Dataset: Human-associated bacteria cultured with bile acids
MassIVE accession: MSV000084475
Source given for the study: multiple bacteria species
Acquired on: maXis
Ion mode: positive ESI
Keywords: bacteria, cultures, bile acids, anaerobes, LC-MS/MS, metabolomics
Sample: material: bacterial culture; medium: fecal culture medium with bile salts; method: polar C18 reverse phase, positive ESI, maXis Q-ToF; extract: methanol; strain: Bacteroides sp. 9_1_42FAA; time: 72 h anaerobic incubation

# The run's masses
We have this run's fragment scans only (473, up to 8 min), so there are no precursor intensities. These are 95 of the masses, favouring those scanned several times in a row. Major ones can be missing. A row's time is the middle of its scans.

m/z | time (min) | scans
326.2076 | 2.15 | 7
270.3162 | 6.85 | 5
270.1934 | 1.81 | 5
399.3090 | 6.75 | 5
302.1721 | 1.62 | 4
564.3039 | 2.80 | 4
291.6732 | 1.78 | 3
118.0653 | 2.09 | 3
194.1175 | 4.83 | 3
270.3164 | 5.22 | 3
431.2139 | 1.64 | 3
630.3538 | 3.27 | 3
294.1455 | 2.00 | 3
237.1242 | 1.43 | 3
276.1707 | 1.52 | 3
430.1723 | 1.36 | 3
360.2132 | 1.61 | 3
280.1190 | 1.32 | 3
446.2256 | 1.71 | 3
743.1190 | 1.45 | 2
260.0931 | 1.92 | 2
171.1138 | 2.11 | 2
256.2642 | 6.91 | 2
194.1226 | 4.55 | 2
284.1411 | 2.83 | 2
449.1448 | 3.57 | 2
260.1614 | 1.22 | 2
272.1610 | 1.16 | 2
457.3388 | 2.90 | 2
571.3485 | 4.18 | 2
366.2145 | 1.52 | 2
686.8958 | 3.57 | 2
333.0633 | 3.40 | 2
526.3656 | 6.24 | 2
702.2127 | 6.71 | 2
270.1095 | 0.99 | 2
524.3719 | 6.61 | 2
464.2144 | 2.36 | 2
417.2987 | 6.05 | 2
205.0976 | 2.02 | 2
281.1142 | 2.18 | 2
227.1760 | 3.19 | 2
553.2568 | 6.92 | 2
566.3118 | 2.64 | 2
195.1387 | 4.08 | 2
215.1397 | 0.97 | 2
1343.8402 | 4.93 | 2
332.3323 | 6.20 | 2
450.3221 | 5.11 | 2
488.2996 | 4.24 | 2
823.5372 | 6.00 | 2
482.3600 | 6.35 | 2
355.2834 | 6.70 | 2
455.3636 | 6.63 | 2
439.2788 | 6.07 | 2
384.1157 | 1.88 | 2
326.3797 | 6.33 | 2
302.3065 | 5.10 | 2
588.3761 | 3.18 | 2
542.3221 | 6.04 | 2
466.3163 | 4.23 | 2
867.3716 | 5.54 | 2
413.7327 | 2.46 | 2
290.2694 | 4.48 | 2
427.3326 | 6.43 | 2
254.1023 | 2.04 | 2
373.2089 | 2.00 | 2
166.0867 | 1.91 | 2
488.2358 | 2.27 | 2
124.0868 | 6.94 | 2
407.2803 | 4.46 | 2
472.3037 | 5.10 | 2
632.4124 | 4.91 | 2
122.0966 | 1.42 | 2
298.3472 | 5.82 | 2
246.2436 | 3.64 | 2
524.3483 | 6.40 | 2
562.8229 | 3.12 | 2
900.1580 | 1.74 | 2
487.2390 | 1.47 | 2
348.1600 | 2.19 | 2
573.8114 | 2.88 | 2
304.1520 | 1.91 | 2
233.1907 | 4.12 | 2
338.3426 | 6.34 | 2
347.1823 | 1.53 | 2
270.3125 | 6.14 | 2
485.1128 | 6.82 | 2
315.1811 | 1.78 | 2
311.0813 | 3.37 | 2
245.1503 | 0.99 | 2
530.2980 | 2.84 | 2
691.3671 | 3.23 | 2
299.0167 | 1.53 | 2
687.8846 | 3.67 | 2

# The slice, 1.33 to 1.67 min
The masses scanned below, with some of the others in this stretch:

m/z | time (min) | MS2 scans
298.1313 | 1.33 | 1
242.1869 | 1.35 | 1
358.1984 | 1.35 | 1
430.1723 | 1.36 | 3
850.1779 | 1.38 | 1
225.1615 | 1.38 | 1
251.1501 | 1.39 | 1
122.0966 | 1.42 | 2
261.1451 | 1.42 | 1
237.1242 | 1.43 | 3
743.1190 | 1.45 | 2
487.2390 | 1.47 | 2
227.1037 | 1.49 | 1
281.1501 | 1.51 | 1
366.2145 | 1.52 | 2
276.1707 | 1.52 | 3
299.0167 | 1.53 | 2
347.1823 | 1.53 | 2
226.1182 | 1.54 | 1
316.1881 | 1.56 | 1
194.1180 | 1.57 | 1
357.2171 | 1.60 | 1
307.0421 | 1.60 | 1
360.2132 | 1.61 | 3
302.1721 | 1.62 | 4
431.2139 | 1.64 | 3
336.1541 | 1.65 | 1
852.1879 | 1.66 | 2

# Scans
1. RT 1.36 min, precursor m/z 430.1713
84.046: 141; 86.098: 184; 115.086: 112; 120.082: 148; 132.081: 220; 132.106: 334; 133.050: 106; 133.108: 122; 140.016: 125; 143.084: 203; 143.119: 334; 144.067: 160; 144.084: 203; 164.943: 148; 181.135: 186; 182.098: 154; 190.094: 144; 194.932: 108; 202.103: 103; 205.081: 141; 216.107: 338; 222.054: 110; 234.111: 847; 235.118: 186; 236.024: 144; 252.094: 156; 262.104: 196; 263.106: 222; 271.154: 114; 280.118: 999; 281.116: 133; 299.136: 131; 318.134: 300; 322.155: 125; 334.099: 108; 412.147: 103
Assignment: The ion is C19H28NO10+. This scan alone may not settle the call.

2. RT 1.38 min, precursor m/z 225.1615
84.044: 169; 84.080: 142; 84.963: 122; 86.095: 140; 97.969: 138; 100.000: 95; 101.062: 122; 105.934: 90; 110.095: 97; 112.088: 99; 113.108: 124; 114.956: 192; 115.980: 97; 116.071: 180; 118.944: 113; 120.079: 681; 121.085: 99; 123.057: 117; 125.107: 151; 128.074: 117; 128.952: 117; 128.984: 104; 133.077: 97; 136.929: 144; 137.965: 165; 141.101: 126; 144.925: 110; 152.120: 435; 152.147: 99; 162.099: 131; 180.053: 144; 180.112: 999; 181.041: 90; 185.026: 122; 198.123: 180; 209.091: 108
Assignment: Best ion formula, uncertain: C12H21N2O2+. This scan alone may not settle the call. Much of the strong signal is not assigned to this ion.

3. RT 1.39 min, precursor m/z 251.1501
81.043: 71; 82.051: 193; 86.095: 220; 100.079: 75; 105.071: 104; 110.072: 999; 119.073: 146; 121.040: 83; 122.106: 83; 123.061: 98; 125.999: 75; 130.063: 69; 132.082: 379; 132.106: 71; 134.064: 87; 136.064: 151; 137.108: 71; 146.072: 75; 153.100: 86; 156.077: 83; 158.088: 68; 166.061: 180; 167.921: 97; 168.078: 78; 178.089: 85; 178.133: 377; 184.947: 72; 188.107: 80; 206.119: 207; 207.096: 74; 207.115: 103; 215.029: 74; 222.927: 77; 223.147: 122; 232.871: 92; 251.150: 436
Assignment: Best ion formula, uncertain: C12H19N4O2+.
Assigned peaks:
- 105.071 C8H9+
- 110.072 C5H8N3+
- 119.073 C8H9N+•
- 121.040 C6H5N2O+
- 136.064 C7H8N2O+•
- 137.108 C8H13N2+
- 146.072 C8H8N3+
- 156.077 C6H10N3O2+ loss of C6H9N
- 166.061 C7H8N3O2+ loss of C5H11N
- 168.078 C7H10N3O2+ loss of C5H9N
- 178.133 C10H16N3+ loss of C2H3NO2
- 251.150 precursor

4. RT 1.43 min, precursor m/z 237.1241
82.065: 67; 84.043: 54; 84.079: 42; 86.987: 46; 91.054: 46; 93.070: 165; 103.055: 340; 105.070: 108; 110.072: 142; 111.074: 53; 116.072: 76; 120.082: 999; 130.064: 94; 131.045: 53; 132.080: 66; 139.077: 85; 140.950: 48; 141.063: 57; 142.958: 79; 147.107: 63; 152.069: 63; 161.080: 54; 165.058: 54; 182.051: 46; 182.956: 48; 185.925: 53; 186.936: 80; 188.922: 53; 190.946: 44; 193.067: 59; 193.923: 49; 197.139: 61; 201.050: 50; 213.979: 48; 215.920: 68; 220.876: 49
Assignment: C12H17N2O3+; most likely C12H16N2O3 as [M+H]+. No structure assigned. Likely class: Carboxylic acids and derivatives.
Assigned peaks:
- 82.065 C5H8N+
- 91.054 C7H7+
- 93.070 C7H9+
- 103.055 C8H7+
- 105.070 C8H9+
- 120.082 C8H10N+
- 131.045 C4H7N2O3+

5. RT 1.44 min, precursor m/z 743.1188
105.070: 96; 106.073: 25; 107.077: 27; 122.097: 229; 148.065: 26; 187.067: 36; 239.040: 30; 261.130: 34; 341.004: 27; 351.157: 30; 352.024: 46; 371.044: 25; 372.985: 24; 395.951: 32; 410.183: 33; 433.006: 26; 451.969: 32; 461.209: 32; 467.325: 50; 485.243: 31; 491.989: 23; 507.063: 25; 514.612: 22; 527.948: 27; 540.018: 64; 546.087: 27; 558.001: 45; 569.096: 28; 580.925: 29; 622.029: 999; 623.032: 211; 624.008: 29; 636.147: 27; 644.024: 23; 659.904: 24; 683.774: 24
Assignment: Fragments with one fitting formula: 122.097 C8H12N+, 105.070 C8H9+. Formula: undetermined. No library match.

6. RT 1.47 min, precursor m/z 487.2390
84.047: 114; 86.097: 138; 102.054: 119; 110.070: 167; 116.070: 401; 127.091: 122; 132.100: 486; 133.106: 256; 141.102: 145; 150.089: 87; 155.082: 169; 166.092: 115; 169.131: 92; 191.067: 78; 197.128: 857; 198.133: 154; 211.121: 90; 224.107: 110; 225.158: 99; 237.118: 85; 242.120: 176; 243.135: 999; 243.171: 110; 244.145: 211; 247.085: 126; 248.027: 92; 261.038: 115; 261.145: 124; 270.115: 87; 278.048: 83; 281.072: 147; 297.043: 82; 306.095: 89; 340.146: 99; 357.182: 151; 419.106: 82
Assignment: Best ion formula, uncertain: C21H35N4O9+. This scan alone may not settle the call.
Assigned peaks:
- 86.097 C5H12N+
- 116.070 C5H10NO2+
- 141.102 C7H13N2O+
- 155.082 C7H11N2O2+
- 191.067 C6H11N2O5+
- 197.128 C10H17N2O2+
- 224.107 C15H14NO+
- 243.135 C11H19N2O4+
- 243.171 C12H23N2O3+
- 244.145 C14H18N3O+
- 247.085 C13H13NO4+•
- 261.038 C11H7N3O5+•
- 261.145 C11H21N2O5+
- 281.072 C7H13N4O8+
- 357.182 C20H25N2O4+

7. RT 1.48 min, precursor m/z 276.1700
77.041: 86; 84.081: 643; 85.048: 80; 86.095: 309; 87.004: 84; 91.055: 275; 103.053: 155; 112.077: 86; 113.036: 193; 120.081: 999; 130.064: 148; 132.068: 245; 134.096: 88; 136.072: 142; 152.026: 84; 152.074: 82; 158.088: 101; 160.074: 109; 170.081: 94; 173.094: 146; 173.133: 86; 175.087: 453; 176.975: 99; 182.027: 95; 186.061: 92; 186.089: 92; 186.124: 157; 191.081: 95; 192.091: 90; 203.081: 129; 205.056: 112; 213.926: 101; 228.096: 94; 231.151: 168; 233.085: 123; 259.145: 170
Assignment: C15H22N3O2+; most likely C15H21N3O2 as [M+H]+. No structure assigned. This scan alone may not settle the call.
Assigned peaks:
- 84.081 C5H10N+
- 91.055 C7H7+
- 112.077 C6H10NO+
- 120.081 C8H10N+
- 132.068 C8H8N2+•
- 134.096 C9H12N+
- 173.094 C10H11N3+•
- 173.133 C13H17+
- 175.087 C10H11N2O+
- 186.124 C8H16N3O2+ loss of C7H6
- 191.081 C10H11N2O2+ loss of C5H11N
- 203.081 C11H11N2O2+ loss of C4H11N
- 259.145 C15H19N2O2+ loss of NH3

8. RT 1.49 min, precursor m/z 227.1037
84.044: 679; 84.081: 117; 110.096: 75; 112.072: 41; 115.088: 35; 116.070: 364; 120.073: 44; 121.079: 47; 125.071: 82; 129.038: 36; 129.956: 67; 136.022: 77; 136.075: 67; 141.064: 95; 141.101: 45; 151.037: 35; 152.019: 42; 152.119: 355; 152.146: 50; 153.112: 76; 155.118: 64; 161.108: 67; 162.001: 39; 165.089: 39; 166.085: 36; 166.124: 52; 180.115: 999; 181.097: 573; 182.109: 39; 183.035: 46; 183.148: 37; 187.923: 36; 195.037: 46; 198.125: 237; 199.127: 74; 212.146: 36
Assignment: Best ion formula, uncertain: C10H15N2O4+.

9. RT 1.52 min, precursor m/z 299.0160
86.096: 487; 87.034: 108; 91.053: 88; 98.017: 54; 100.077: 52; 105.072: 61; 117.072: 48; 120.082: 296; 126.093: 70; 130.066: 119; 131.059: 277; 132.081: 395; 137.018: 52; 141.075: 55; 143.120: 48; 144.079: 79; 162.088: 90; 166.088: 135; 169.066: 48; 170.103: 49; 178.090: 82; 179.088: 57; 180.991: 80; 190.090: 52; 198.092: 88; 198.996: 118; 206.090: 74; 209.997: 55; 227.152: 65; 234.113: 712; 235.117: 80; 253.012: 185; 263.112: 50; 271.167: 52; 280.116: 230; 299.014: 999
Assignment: Fragments with one fitting formula: 86.096 C5H12N+. Formula: undetermined. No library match.

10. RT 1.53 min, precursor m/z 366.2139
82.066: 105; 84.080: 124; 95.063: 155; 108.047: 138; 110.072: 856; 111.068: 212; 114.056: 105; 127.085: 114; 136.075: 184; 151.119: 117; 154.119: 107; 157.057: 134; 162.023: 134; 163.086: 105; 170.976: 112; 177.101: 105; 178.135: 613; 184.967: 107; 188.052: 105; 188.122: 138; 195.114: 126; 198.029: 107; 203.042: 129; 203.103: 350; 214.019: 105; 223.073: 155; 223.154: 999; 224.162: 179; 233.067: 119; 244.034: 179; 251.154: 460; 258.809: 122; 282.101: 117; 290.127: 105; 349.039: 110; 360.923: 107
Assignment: Best ion formula, uncertain: C17H28N5O4+.
Assigned peaks:
- 82.066 C5H8N+
- 84.080 C5H10N+
- 110.072 C5H8N3+
- 114.056 C5H8NO2+
- 136.075 C6H8N4+•
- 151.119 C4H15N4O2+
- 163.086 C7H9N5+•
- 177.101 C8H11N5+•
- 178.135 C10H16N3+
- 195.114 C10H15N2O2+
- 203.103 C8H15N2O4+
- 223.073 C10H11N2O4+
- 223.154 C11H19N4O+
- 224.162 C8H22N3O4+
- 290.127 C15H18N2O4+•
Ranked candidates for C17H27N5O4 [M+H]+:
- CCC(C)C(NC(=O)C(N)Cc1cnc[nH]1)C(=O)N1CCCC1C(=O)O, p=0.21
- CC(C)CC(NC(=O)C(N)Cc1cnc[nH]1)C(=O)N1CCCC1C(=O)O, p=0.11
- CCC(C)C(N)C(=O)NC(Cc1cnc[nH]1)C(=O)N1CCCC1C(=O)O, p=0.07
- CC(C)CC(N)C(=O)NC(Cc1cnc[nH]1)C(=O)N1CCCC1C(=O)O, p=0.03
- CC(C)CC(NC(=O)C(Cc1cnc[nH]1)NC(=O)C1CCCN1)C(=O)O, p=0.03
- other, p=0.55

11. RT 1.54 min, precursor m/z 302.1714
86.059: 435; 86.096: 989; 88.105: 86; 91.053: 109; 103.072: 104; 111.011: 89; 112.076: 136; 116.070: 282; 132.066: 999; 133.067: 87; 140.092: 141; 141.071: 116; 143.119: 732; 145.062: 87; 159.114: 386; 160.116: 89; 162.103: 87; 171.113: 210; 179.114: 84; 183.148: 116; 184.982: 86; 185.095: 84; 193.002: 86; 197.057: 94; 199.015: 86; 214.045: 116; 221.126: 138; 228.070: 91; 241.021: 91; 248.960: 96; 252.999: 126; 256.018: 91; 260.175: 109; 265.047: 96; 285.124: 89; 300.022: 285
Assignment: Best ion formula, uncertain: C13H24N3O5+.
Assigned peaks:
- 86.096 C5H12N+
- 112.076 C6H10NO+
- 132.066 C5H10NO3+
- 141.071 C11H9+
- 143.119 C7H15N2O+
- 159.114 C7H15N2O2+
- 162.103 C9H12N3+
- 171.113 C8H15N2O2+
Ranked candidates for C13H23N3O5 [M+H]+:
- CC(C)CC(NC(=O)CN)C(=O)N1CC(O)CC1C(=O)O, p=0.18
- CCC(C)C(NC(=O)CN)C(=O)N1CC(O)CC1C(=O)O (in silico), p=0.04
- CC(C)CC(N)C(=O)NCC(=O)N1CC(O)CC1C(=O)O (in silico), p=0.03
- other, p=0.75

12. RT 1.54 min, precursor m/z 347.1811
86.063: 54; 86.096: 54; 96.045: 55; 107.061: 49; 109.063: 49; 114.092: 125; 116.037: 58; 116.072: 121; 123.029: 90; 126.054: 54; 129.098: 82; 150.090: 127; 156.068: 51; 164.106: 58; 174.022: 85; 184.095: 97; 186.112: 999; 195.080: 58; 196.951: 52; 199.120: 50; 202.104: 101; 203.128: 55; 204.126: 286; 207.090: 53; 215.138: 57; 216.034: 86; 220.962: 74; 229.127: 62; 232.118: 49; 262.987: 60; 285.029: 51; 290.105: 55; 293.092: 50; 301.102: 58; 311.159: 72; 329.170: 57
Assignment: Fragments with one fitting formula: 116.072 C5H10NO2+, 114.092 C6H12NO+, 96.045 C5H6NO+, 86.096 C5H12N+. Formula: undetermined. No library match.

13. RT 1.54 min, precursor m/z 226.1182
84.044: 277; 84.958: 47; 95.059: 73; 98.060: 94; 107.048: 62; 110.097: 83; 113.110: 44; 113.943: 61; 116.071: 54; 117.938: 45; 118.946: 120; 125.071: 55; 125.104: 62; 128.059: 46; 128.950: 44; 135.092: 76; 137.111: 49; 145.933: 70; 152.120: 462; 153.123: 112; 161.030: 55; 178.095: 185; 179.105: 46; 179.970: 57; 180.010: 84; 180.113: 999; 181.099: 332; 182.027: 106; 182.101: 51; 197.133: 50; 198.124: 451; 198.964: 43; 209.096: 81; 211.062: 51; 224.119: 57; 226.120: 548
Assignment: C10H16N3O3+; most likely C10H15N3O3 as [M+H]+. No structure assigned. Likely class: Carboxylic acids and derivatives.
Assigned peaks:
- 84.044 C4H6NO+
- 98.060 C5H8NO+
- 110.097 C7H12N+
- 116.071 C5H10NO2+
- 125.071 C6H9N2O+
- 135.092 C8H11N2+ loss of C2H5NO3
- 180.113 C9H14N3O+ loss of CH2O2
- 198.124 C9H16N3O2+ loss of CO
- 226.120 precursor

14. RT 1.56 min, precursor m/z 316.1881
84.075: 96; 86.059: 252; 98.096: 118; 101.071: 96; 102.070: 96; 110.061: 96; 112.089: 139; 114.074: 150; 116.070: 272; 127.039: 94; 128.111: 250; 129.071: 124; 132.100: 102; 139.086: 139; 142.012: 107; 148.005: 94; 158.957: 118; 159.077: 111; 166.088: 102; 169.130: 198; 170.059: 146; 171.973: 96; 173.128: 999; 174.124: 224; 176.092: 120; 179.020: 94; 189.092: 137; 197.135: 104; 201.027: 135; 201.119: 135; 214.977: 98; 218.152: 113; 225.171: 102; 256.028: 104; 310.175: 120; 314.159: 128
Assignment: Best ion formula, uncertain: C14H26N3O5+. The call may need more than this one scan.
Assigned peaks:
- 98.096 C6H12N+
- 101.071 C4H9N2O+
- 110.061 C6H8NO+
- 116.070 C5H10NO2+
- 127.039 C6H7O3+
- 129.071 C10H9+
- 139.086 C7H11N2O+
- 159.077 C6H11N2O3+
- 173.128 C8H17N2O2+
- 174.124 C7H16N3O2+
- 176.092 C7H14NO4+
- 189.092 C12H13O2+

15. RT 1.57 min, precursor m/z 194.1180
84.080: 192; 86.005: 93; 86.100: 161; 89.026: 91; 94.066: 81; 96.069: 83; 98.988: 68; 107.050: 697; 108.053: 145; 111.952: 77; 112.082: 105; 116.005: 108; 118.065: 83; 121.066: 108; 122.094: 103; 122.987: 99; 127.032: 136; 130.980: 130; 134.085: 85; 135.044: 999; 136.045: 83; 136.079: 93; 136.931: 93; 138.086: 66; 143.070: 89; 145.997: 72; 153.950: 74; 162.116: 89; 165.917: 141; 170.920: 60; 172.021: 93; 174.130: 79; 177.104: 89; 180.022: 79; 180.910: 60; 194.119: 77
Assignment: C11H16NO2+; most likely C11H15NO2 as [M+H]+. No structure assigned.
Assigned peaks:
- 84.080 C5H10N+
- 94.066 C6H8N+
- 107.050 C7H7O+ loss of C4H9NO
- 118.065 C8H8N+ loss of C3H8O2
- 121.066 C8H9O+ loss of C3H7NO
- 135.044 C8H7O2+ loss of C3H9N
- 194.119 precursor

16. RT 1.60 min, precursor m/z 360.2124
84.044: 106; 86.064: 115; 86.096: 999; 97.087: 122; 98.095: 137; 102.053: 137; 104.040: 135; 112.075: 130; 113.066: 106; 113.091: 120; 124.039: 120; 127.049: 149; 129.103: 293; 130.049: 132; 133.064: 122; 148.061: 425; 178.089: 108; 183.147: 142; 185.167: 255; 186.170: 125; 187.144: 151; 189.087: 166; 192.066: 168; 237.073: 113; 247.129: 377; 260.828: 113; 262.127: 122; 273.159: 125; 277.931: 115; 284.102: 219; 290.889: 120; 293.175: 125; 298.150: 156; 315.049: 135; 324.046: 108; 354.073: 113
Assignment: Best ion formula, uncertain: C16H30N3O6+.

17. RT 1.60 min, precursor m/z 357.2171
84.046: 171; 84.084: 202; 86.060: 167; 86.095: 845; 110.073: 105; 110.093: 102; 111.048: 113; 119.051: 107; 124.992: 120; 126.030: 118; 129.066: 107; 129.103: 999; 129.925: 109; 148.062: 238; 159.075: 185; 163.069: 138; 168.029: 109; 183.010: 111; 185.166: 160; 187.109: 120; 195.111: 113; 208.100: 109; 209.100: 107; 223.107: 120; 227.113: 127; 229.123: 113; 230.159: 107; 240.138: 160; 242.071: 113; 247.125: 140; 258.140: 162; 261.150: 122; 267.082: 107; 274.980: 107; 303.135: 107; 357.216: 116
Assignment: Best ion formula, uncertain: C21H29N2O3+. This scan alone may not settle the call.

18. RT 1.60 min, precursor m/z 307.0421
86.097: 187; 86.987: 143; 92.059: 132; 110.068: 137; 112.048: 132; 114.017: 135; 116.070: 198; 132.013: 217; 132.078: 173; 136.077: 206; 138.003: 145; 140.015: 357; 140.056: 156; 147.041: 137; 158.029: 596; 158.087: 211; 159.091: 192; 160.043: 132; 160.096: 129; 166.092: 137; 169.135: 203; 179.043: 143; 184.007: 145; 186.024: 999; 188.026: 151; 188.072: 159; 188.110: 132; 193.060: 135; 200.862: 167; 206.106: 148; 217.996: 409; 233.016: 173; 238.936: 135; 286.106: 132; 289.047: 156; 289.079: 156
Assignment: Best ion formula, uncertain: C10H15N2O5S2+. This scan alone may not settle the call.

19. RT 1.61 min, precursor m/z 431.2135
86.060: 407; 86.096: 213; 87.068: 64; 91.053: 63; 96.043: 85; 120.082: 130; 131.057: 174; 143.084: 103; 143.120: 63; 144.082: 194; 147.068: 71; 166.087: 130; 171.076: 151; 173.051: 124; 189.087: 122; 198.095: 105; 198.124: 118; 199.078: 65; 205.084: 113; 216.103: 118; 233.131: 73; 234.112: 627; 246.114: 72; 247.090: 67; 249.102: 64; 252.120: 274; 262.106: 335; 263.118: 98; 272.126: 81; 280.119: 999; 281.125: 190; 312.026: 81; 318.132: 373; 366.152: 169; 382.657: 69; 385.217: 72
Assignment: C18H31N4O8+; most likely C18H30N4O8 as [M+H]+. No structure assigned. This scan alone may not settle the call.
Assigned peaks:
- 86.060 C4H8NO+
- 86.096 C5H12N+
- 120.082 C8H10N+
- 144.082 C10H10N+
- 147.068 C7H7N4+
- 166.087 C9H12NO2+
- 171.076 C7H11N2O3+
- 189.087 C7H13N2O4+
- 198.124 C9H16N3O2+
- 205.084 C10H11N3O2+•
- 216.103 C13H14NO2+
- 234.112 C13H16NO3+
- 247.090 C4H15N4O8+
- 252.120 C8H18N3O6+
- 280.119 C14H18NO5+
- 281.125 C12H17N4O4+
Ranked candidates for C18H30N4O8 [M+H]+:
- CCC(C)C(N)C(=O)N1CC(O)CC1C(=O)NCC(=O)NC(CCC(=O)O)C(=O)O (in silico), p=0.11
- CC(C)CC(N)C(=O)N1CC(O)CC1C(=O)NCC(=O)NC(CCC(=O)O)C(=O)O (in silico), p=0.03
- other, p=0.86

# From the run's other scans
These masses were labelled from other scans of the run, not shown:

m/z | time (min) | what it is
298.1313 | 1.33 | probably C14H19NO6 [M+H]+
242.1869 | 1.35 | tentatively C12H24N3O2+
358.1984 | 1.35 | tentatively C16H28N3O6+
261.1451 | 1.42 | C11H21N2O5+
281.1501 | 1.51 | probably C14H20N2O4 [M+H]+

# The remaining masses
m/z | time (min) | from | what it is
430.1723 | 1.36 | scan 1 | probably C19H28NO10+
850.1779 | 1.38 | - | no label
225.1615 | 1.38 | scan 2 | tentatively C12H21N2O2+ (the spectrum may be mixed)
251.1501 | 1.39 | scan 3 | tentatively C12H19N4O2+
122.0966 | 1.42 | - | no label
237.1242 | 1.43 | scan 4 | probably C12H16N2O3 [M+H]+
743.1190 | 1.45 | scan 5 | no label
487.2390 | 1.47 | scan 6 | tentatively C21H35N4O9+
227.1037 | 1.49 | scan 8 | tentatively C10H15N2O4+
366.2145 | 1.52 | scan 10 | tentatively C17H28N5O4+
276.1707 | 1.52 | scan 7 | probably C15H21N3O2 [M+H]+
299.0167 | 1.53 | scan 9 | no label
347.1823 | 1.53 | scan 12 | no label
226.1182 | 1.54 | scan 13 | probably C10H15N3O3 [M+H]+
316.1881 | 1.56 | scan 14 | tentatively C14H26N3O5+
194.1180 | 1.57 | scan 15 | probably C11H15NO2 [M+H]+
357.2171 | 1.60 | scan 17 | tentatively C21H29N2O3+
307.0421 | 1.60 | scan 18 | tentatively C10H15N2O5S2+
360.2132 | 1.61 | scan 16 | tentatively C16H30N3O6+
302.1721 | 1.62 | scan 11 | tentatively C13H24N3O5+
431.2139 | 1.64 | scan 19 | probably C18H30N4O8 [M+H]+
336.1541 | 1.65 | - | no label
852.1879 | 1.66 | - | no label